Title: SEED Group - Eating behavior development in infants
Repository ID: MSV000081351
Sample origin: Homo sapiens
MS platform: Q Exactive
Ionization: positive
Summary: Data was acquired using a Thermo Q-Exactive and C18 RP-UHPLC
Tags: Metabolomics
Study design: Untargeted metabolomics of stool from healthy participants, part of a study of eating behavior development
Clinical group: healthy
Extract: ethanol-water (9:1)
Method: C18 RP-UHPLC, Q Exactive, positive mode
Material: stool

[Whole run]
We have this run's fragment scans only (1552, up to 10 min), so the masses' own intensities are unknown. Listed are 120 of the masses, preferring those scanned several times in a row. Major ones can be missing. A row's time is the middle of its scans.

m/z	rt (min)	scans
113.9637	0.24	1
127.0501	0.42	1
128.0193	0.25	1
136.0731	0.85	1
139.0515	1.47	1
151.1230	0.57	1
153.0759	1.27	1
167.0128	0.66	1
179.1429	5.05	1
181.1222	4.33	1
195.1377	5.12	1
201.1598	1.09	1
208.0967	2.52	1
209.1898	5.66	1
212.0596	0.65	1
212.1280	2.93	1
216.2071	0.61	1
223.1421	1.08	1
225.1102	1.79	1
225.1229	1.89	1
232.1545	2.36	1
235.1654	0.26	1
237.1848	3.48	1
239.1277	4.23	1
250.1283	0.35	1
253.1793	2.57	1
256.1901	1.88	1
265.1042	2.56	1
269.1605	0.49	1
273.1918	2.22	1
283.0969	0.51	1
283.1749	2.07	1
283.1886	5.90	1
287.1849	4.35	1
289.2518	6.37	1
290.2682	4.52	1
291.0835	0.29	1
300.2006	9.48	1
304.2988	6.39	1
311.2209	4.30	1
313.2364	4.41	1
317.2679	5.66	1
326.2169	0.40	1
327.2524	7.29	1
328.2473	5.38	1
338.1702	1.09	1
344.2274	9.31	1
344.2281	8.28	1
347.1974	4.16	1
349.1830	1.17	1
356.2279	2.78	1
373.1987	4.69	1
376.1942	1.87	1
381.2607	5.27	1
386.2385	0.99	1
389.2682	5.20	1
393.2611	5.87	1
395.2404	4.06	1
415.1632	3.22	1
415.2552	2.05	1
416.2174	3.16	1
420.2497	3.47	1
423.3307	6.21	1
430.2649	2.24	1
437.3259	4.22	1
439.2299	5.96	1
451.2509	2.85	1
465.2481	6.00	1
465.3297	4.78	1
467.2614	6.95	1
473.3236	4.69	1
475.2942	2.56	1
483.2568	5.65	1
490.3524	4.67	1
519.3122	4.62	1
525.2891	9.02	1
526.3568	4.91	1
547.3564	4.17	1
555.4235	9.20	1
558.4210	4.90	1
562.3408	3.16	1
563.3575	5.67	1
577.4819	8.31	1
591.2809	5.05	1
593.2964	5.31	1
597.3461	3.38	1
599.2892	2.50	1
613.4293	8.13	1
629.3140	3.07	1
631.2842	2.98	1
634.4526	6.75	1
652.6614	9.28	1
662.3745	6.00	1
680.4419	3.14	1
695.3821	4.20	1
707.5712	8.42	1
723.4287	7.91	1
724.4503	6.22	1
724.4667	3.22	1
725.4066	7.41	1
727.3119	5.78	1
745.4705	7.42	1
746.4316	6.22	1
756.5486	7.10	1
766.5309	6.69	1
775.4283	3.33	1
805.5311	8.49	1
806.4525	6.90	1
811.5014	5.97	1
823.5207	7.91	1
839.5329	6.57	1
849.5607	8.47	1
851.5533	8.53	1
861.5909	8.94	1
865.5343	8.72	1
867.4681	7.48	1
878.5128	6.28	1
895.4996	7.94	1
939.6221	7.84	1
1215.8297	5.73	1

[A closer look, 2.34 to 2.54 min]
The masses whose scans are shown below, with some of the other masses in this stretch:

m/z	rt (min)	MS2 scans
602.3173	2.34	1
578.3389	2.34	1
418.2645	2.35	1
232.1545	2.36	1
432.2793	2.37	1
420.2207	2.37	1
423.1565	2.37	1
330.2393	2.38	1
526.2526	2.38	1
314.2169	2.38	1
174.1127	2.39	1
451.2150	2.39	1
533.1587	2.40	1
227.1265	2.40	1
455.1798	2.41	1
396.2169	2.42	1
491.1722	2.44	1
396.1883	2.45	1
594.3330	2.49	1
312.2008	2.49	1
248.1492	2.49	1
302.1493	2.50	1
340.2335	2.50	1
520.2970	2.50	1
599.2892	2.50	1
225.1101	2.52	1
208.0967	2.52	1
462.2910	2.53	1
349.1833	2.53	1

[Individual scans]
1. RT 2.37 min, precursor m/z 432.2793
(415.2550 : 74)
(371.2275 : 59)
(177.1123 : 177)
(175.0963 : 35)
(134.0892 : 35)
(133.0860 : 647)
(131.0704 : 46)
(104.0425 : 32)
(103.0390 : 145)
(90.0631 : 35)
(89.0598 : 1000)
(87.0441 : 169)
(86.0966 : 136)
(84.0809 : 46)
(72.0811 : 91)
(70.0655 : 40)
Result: [M+NH4]+ of C18H38O10, probably Nonaethylene glycol, OCCOCCOCCOCCOCCOCCOCCOCCOCCO.
Annotated peaks: 87.0441 C4H7O2+; 89.0598 C4H9O2+ (*CCOCCO); 103.0390 C4H7O3+; 131.0704 C6H11O3+; 177.1123 C8H17O4+ (*CCOCCOCCOCCO); 371.2275 C16H35O9+ (*OCCOCCOCCOCCOCCOCCOCCOCCO); 415.2550 C18H39O10+ loss of NH3
Structure candidates for C18H38O10 [M+NH4]+, most likely first: 0.84 Nonaethylene glycol, OCCOCCOCCOCCOCCOCCOCCOCCOCCO; 0.16 none of these

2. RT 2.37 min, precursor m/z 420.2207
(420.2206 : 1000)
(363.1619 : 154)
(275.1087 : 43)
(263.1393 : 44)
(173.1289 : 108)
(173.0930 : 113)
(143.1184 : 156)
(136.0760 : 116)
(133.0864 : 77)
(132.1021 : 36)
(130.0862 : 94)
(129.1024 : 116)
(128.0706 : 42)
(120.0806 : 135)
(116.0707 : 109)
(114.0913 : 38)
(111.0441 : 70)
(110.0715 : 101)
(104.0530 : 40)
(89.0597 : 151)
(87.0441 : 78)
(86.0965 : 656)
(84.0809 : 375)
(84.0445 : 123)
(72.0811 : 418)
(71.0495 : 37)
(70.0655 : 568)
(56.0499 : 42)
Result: By mass alone: 143.1184 C7H15N2O+, 136.0760 C8H10NO+, 132.1021 C6H14NO2+, 129.1024 C6H13N2O+, 120.0806 C8H10N+, 116.0707 C5H10NO2+, 89.0597 C4H9O2+, 87.0441 C4H7O2+, 86.0965 C5H12N+, 84.0809 C5H10N+, 84.0445 C4H6NO+, 72.0811 C4H10N+, 71.0495 C4H7O+, 70.0655 C4H8N+, 56.0499 C3H6N+.

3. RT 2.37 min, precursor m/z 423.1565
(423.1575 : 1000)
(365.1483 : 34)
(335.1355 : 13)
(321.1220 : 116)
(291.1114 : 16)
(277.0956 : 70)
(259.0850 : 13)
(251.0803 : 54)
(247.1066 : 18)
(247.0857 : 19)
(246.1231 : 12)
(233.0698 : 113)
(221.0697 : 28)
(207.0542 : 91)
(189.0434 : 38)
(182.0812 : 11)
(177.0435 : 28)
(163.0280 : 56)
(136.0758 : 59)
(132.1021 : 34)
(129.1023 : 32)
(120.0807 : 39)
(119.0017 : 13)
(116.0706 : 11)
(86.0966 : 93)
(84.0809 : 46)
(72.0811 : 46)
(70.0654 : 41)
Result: By mass alone: 136.0758 C8H10NO+, 132.1021 C6H14NO2+, 120.0807 C8H10N+, 116.0706 C5H10NO2+, 86.0966 C5H12N+, 84.0809 C5H10N+, 72.0811 C4H10N+, 70.0654 C4H8N+.

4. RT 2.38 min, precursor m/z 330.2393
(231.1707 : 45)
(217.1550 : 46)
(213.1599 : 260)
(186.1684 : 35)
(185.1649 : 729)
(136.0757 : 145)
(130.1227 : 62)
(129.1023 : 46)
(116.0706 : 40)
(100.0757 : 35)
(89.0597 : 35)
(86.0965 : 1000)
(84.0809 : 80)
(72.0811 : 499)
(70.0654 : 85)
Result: Likely formula C16H31N3O4 ([M+H]+, ion C16H32N3O4+).
Annotated peaks: 70.0654 C4H8N+; 72.0811 C4H10N+; 84.0809 C5H10N+; 86.0965 C5H12N+; 116.0706 C5H10NO2+; 129.1023 C6H13N2O+; 130.1227 C7H16NO+; 136.0757 C8H10NO+; 185.1649 C10H21N2O+; 213.1599 C11H21N2O2+; 217.1550 C10H21N2O3+; 231.1707 C11H23N2O3+ loss of C5H9NO
Structure candidates for C16H31N3O4 [M+H]+, most likely first: 0.11 Leu-Val-Val, CC(C)CC(N)C(=O)NC(C(=O)NC(C(=O)O)C(C)C)C(C)C; 0.05 Ile-Val-Val, CCC(C)C(N)C(=O)NC(C(=O)NC(C(=O)O)C(C)C)C(C)C; 0.05 Val-Ile-Val, CCC(C)C(NC(=O)C(N)C(C)C)C(=O)NC(C(=O)O)C(C)C; 0.03 Val-Leu-Val, CC(C)CC(NC(=O)C(N)C(C)C)C(=O)NC(C(=O)O)C(C)C; 0.76 none of these

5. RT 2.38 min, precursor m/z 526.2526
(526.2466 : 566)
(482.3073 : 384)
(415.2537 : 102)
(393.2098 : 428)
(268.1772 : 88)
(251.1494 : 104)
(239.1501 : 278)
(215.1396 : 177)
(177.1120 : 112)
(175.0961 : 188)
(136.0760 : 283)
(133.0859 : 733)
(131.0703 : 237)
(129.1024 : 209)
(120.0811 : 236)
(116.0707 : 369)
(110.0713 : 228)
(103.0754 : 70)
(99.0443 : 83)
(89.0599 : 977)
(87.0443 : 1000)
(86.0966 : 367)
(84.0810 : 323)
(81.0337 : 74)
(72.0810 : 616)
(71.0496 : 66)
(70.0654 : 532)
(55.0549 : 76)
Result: By mass alone: 136.0760 C8H10NO+, 129.1024 C6H13N2O+, 120.0811 C8H10N+, 116.0707 C5H10NO2+, 99.0443 C5H7O2+, 89.0599 C4H9O2+, 87.0443 C4H7O2+, 86.0966 C5H12N+, 84.0810 C5H10N+, 81.0337 C5H5O+, 72.0810 C4H10N+, 71.0496 C4H7O+, 70.0654 C4H8N+, 55.0549 C4H7+.

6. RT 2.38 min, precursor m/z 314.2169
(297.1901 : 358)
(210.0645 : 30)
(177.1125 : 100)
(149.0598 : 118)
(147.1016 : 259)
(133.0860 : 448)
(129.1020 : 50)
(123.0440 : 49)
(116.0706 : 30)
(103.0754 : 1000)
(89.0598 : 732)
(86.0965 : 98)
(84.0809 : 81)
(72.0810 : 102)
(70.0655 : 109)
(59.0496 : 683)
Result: [M+NH4]+ of C13H28O7, probably hexaethylene glycol monomethyl ether, COCCOCCOCCOCCOCCOCCO.
Annotated peaks: 59.0496 C3H7O+; 89.0598 C4H9O2+; 103.0754 C5H11O2+ (*CCOCCOC); 123.0440 C7H7O2+; 147.1016 C7H15O3+ (*CCOCCOCCOC); 149.0598 C9H9O2+; 297.1901 C13H29O7+ loss of NH3
Structure candidates for C13H28O7 [M+NH4]+, most likely first: 0.77 hexaethylene glycol monomethyl ether, COCCOCCOCCOCCOCCOCCO; 0.23 none of these

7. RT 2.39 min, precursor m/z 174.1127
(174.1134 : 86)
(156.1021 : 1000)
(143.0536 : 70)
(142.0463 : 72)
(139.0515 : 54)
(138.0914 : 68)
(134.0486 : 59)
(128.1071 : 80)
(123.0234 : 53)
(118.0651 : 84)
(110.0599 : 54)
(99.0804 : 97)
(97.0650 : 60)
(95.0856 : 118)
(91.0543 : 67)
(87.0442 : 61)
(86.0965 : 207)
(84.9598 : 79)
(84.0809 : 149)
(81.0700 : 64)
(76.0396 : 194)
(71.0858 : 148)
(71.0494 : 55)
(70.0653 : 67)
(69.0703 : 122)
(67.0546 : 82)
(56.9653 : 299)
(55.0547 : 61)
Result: Likely formula C8H15NO3 ([M+H]+, ion C8H16NO3+).
Annotated peaks: 55.0547 C4H7+; 67.0546 C5H7+; 69.0703 C5H9+; 70.0653 C4H8N+; 71.0494 C4H7O+; 71.0858 C5H11+; 76.0396 C2H6NO2+ loss of C6H10O; 81.0700 C6H9+ loss of C2H7NO3; 84.0809 C5H10N+ loss of C3H6O3; 86.0965 C5H12N+ loss of C3H4O3; 87.0442 C4H7O2+ loss of C4H9NO; 91.0543 C7H7+; 95.0856 C7H11+ loss of CH5NO3; 97.0650 C6H9O+ loss of C2H7NO2; 99.0804 C6H11O+ loss of C2H5NO2; 110.0599 C6H8NO+; 128.1071 C7H14NO+ loss of CH2O2; 138.0914 C8H12NO+ loss of 2 H2O; 156.1021 C8H14NO2+ loss of H2O; 174.1134 C8H16NO3+ (precursor)

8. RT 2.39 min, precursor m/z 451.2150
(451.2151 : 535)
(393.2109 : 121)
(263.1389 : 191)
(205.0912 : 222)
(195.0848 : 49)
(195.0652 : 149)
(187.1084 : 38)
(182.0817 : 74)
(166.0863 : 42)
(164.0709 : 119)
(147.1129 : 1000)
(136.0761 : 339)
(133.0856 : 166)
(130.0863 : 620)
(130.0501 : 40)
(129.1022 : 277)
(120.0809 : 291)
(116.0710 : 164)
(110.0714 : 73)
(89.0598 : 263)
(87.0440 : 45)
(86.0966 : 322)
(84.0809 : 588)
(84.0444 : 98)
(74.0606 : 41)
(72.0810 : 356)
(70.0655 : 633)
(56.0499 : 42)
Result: By mass alone: 136.0761 C8H10NO+, 120.0809 C8H10N+, 116.0710 C5H10NO2+, 89.0598 C4H9O2+, 86.0966 C5H12N+, 84.0809 C5H10N+, 84.0444 C4H6NO+, 72.0810 C4H10N+, 70.0655 C4H8N+.

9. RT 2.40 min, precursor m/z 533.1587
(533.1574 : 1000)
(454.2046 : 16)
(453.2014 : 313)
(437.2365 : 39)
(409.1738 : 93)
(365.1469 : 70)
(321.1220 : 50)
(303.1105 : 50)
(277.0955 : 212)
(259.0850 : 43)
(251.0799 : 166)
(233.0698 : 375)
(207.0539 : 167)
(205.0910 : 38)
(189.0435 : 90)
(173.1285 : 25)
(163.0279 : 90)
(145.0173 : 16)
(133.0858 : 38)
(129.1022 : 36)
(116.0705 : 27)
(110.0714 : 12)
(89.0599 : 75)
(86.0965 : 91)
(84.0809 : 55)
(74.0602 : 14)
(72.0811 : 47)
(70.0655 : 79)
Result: Precursor loses SO3 to 453.2014. By mass alone: 116.0705 C5H10NO2+, 89.0599 C4H9O2+, 86.0965 C5H12N+, 84.0809 C5H10N+, 72.0811 C4H10N+, 70.0655 C4H8N+.

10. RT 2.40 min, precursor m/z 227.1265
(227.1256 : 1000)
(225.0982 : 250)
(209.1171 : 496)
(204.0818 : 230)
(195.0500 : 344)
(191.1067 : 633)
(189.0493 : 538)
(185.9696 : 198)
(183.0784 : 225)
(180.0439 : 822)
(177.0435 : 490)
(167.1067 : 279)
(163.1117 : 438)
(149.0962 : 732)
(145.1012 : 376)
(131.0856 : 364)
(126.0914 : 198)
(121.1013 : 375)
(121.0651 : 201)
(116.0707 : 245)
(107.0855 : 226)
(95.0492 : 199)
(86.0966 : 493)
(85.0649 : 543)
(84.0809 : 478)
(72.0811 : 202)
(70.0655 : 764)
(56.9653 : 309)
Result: Precursor loses H2O to 209.1171, 2 H2O to 191.1067, C2H4O2 to 167.1067, CH2O2 + H2O to 163.1117. By mass alone: 121.0651 C8H9O+, 107.0855 C8H11+, 86.0966 C5H12N+, 84.0809 C5H10N+, 72.0811 C4H10N+, 70.0655 C4H8N+.

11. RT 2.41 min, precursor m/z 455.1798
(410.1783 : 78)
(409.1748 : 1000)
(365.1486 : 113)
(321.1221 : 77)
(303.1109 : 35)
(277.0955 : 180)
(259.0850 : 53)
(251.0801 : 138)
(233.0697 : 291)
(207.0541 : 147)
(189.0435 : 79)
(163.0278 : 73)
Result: Reads as metal adduct ion.

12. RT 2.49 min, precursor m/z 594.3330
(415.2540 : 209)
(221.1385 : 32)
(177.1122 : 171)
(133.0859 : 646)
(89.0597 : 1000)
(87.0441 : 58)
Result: Likely formula C24H48O15 ([M+NH4]+, ion C24H52NO15+).
Annotated peaks: 87.0441 C4H7O2+; 89.0597 C4H9O2+; 177.1122 C8H17O4+; 415.2540 C18H39O10+
Structure candidates for C24H48O15 [M+NH4]+, most likely first: 0.21 OCCOCCOCCOCCOCCOCCOCCOCCOCCOC1OC(CO)C(O)C(O)C1O (in silico); 0.79 none of these

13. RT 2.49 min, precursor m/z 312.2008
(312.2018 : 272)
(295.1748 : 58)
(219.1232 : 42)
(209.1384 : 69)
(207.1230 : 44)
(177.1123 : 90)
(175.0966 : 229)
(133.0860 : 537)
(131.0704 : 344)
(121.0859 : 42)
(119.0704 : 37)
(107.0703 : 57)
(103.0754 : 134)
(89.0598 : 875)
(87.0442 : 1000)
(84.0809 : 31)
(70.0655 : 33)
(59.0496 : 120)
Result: Likely formula C13H26O7 ([M+NH4]+, ion C13H30NO7+).
Annotated peaks: 59.0496 C3H7O+; 87.0442 C4H7O2+; 89.0598 C4H9O2+; 103.0754 C5H11O2+; 107.0703 C4H11O3+; 131.0704 C6H11O3+; 177.1123 C8H17O4+; 207.1230 C9H19O5+; 209.1384 C9H21O5+; 219.1232 C10H19O5+; 295.1748 C13H27O7+ loss of NH3; 312.2018 C13H30NO7+ (precursor)
Structure candidates for C13H26O7 [M+NH4]+, most likely first: 0.29 COCCOCCOCCOCCOCCC(=O)OC; 0.04 OCCOCCOCCOCCOCCOCC1CO1; 0.04 COCCOCCOCCOCCOCCOCC=O; 0.63 none of these

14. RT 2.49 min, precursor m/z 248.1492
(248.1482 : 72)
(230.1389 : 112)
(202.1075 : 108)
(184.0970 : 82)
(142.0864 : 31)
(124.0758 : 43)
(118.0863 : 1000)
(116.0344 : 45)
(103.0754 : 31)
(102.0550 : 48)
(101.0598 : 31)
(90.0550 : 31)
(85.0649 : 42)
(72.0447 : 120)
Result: [M+H]+ of C11H21NO5, probably CCOC(=O)CCNC(=O)C(O)C(C)(C)CO. Likely class: Carboxylic acids and derivatives.
Annotated peaks: 72.0447 C3H6NO+; 85.0649 C5H9O+; 102.0550 C4H8NO2+; 116.0344 C4H6NO3+; 118.0863 C5H12NO2+ (*NCCC(=O)OCC); 124.0758 C7H10NO+; 184.0970 C9H14NO3+; 202.1075 C9H16NO4+ loss of C2H6O; 230.1389 C11H20NO4+ loss of H2O; 248.1482 C11H22NO5+ (precursor)
Structure candidates for C11H21NO5 [M+H]+, most likely first: 0.74 CCOC(=O)CCNC(=O)C(O)C(C)(C)CO; 0.26 none of these

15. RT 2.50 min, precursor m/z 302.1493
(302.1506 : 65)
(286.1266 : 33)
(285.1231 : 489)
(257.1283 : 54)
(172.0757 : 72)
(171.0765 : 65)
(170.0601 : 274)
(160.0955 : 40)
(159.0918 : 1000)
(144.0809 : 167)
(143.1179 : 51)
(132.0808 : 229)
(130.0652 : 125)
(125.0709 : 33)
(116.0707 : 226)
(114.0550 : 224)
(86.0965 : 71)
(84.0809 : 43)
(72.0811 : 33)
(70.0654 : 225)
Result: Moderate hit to trp-pro, NC(Cc1c[nH]c2ccccc12)C(=O)N1CCCC1C(=O)O; C16H19N3O3 as [M+H]+. The formula is firmer than the structure.
Annotated peaks: 132.0808 C9H10N+; 144.0809 C10H10N+; 159.0918 C10H11N2+; 170.0601 C11H8NO+; 257.1283 C15H17N2O2+ loss of CH3NO; 285.1231 C16H17N2O3+ loss of NH3; 302.1506 C16H20N3O3+ (precursor)

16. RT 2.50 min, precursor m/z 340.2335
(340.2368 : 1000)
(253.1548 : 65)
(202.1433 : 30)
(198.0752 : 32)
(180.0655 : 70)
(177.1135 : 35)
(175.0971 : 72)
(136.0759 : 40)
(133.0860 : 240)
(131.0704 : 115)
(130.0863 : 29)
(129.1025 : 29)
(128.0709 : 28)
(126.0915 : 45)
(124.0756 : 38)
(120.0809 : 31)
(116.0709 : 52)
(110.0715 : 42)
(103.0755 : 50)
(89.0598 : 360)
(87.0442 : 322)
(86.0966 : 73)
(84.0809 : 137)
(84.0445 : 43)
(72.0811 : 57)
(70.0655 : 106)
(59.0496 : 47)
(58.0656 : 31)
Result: By mass alone: 136.0759 C8H10NO+, 129.1025 C6H13N2O+, 128.0709 C6H10NO2+, 126.0915 C7H12NO+, 120.0809 C8H10N+, 116.0709 C5H10NO2+, 103.0755 C5H11O2+, 89.0598 C4H9O2+, 87.0442 C4H7O2+, 86.0966 C5H12N+, 84.0809 C5H10N+, 84.0445 C4H6NO+, 72.0811 C4H10N+, 70.0655 C4H8N+, 59.0496 C3H7O+, 58.0656 C3H8N+.

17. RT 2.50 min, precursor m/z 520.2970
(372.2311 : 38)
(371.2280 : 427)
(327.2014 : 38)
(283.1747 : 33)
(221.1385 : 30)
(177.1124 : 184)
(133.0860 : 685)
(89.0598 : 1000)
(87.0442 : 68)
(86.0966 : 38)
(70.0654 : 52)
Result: Likely formula C21H42O13 ([M+NH4]+, ion C21H46NO13+).
Annotated peaks: 87.0442 C4H7O2+; 89.0598 C4H9O2+; 177.1124 C8H17O4+; 371.2280 C16H35O9+
Structure candidates for C21H42O13 [M+NH4]+, most likely first: 0.10 OCCOCCOCCOCCOCCOCCOCCOCCOC1OCC(O)C(O)C1O (in silico); 0.05 OCCOCCOCCOCCOCCOCCOCCOCCOC1OC(CO)C(O)C1O (in silico); 0.85 none of these

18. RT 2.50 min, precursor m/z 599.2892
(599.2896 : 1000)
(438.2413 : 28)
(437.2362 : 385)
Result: Comes out with scan 12, and together they fit one molecule, C24H48O15, as [M+NH4]+ there and [M+Na]+ here. That would make the ion C24H48NaO15+.
Annotated peaks: 437.2362 C18H38NaO10+; 599.2896 C24H48NaO15+ (precursor)

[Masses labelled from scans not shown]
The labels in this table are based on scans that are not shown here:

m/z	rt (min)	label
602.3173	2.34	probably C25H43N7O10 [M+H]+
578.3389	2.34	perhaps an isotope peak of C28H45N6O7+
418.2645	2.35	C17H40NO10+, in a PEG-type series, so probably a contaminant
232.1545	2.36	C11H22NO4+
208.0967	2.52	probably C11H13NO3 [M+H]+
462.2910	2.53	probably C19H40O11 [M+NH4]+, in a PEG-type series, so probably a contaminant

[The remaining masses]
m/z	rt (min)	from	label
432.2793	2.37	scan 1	likely Nonaethylene glycol, C18H38O10 [M+NH4]+, usually a lab contaminant
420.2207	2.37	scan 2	not assigned
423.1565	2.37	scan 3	not assigned
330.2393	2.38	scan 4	probably C16H31N3O4 [M+H]+
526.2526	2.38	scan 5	not assigned
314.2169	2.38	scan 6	likely hexaethylene glycol monomethyl ether, C13H28O7 [M+NH4]+, usually a lab contaminant
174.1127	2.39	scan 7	probably C8H15NO3 [M+H]+
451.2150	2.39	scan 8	not assigned
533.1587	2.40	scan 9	not assigned
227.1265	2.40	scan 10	not assigned
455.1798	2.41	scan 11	probably a metal adduct ion
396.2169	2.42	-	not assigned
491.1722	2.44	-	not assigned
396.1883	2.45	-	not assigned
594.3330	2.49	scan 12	probably C24H48O15 [M+NH4]+
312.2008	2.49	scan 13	probably C13H26O7 [M+NH4]+
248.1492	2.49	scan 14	likely CCOC(=O)CCNC(=O)C(O)C(C)(C)CO, C11H21NO5 [M+H]+
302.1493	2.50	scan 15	tentatively trp-pro or an isomer, C16H19N3O3 [M+H]+
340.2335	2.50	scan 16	not assigned
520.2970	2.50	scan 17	probably C21H42O13 [M+NH4]+
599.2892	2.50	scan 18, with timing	probably [M+Na]+ of the molecule that gives 594.3330 (C24H48O15)
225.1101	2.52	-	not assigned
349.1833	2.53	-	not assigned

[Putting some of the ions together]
- At 2.49 min, 2 masses probably come from one molecule, C24H48O15: 594.3330 [M+NH4]+ and 599.2892 [M+Na]+.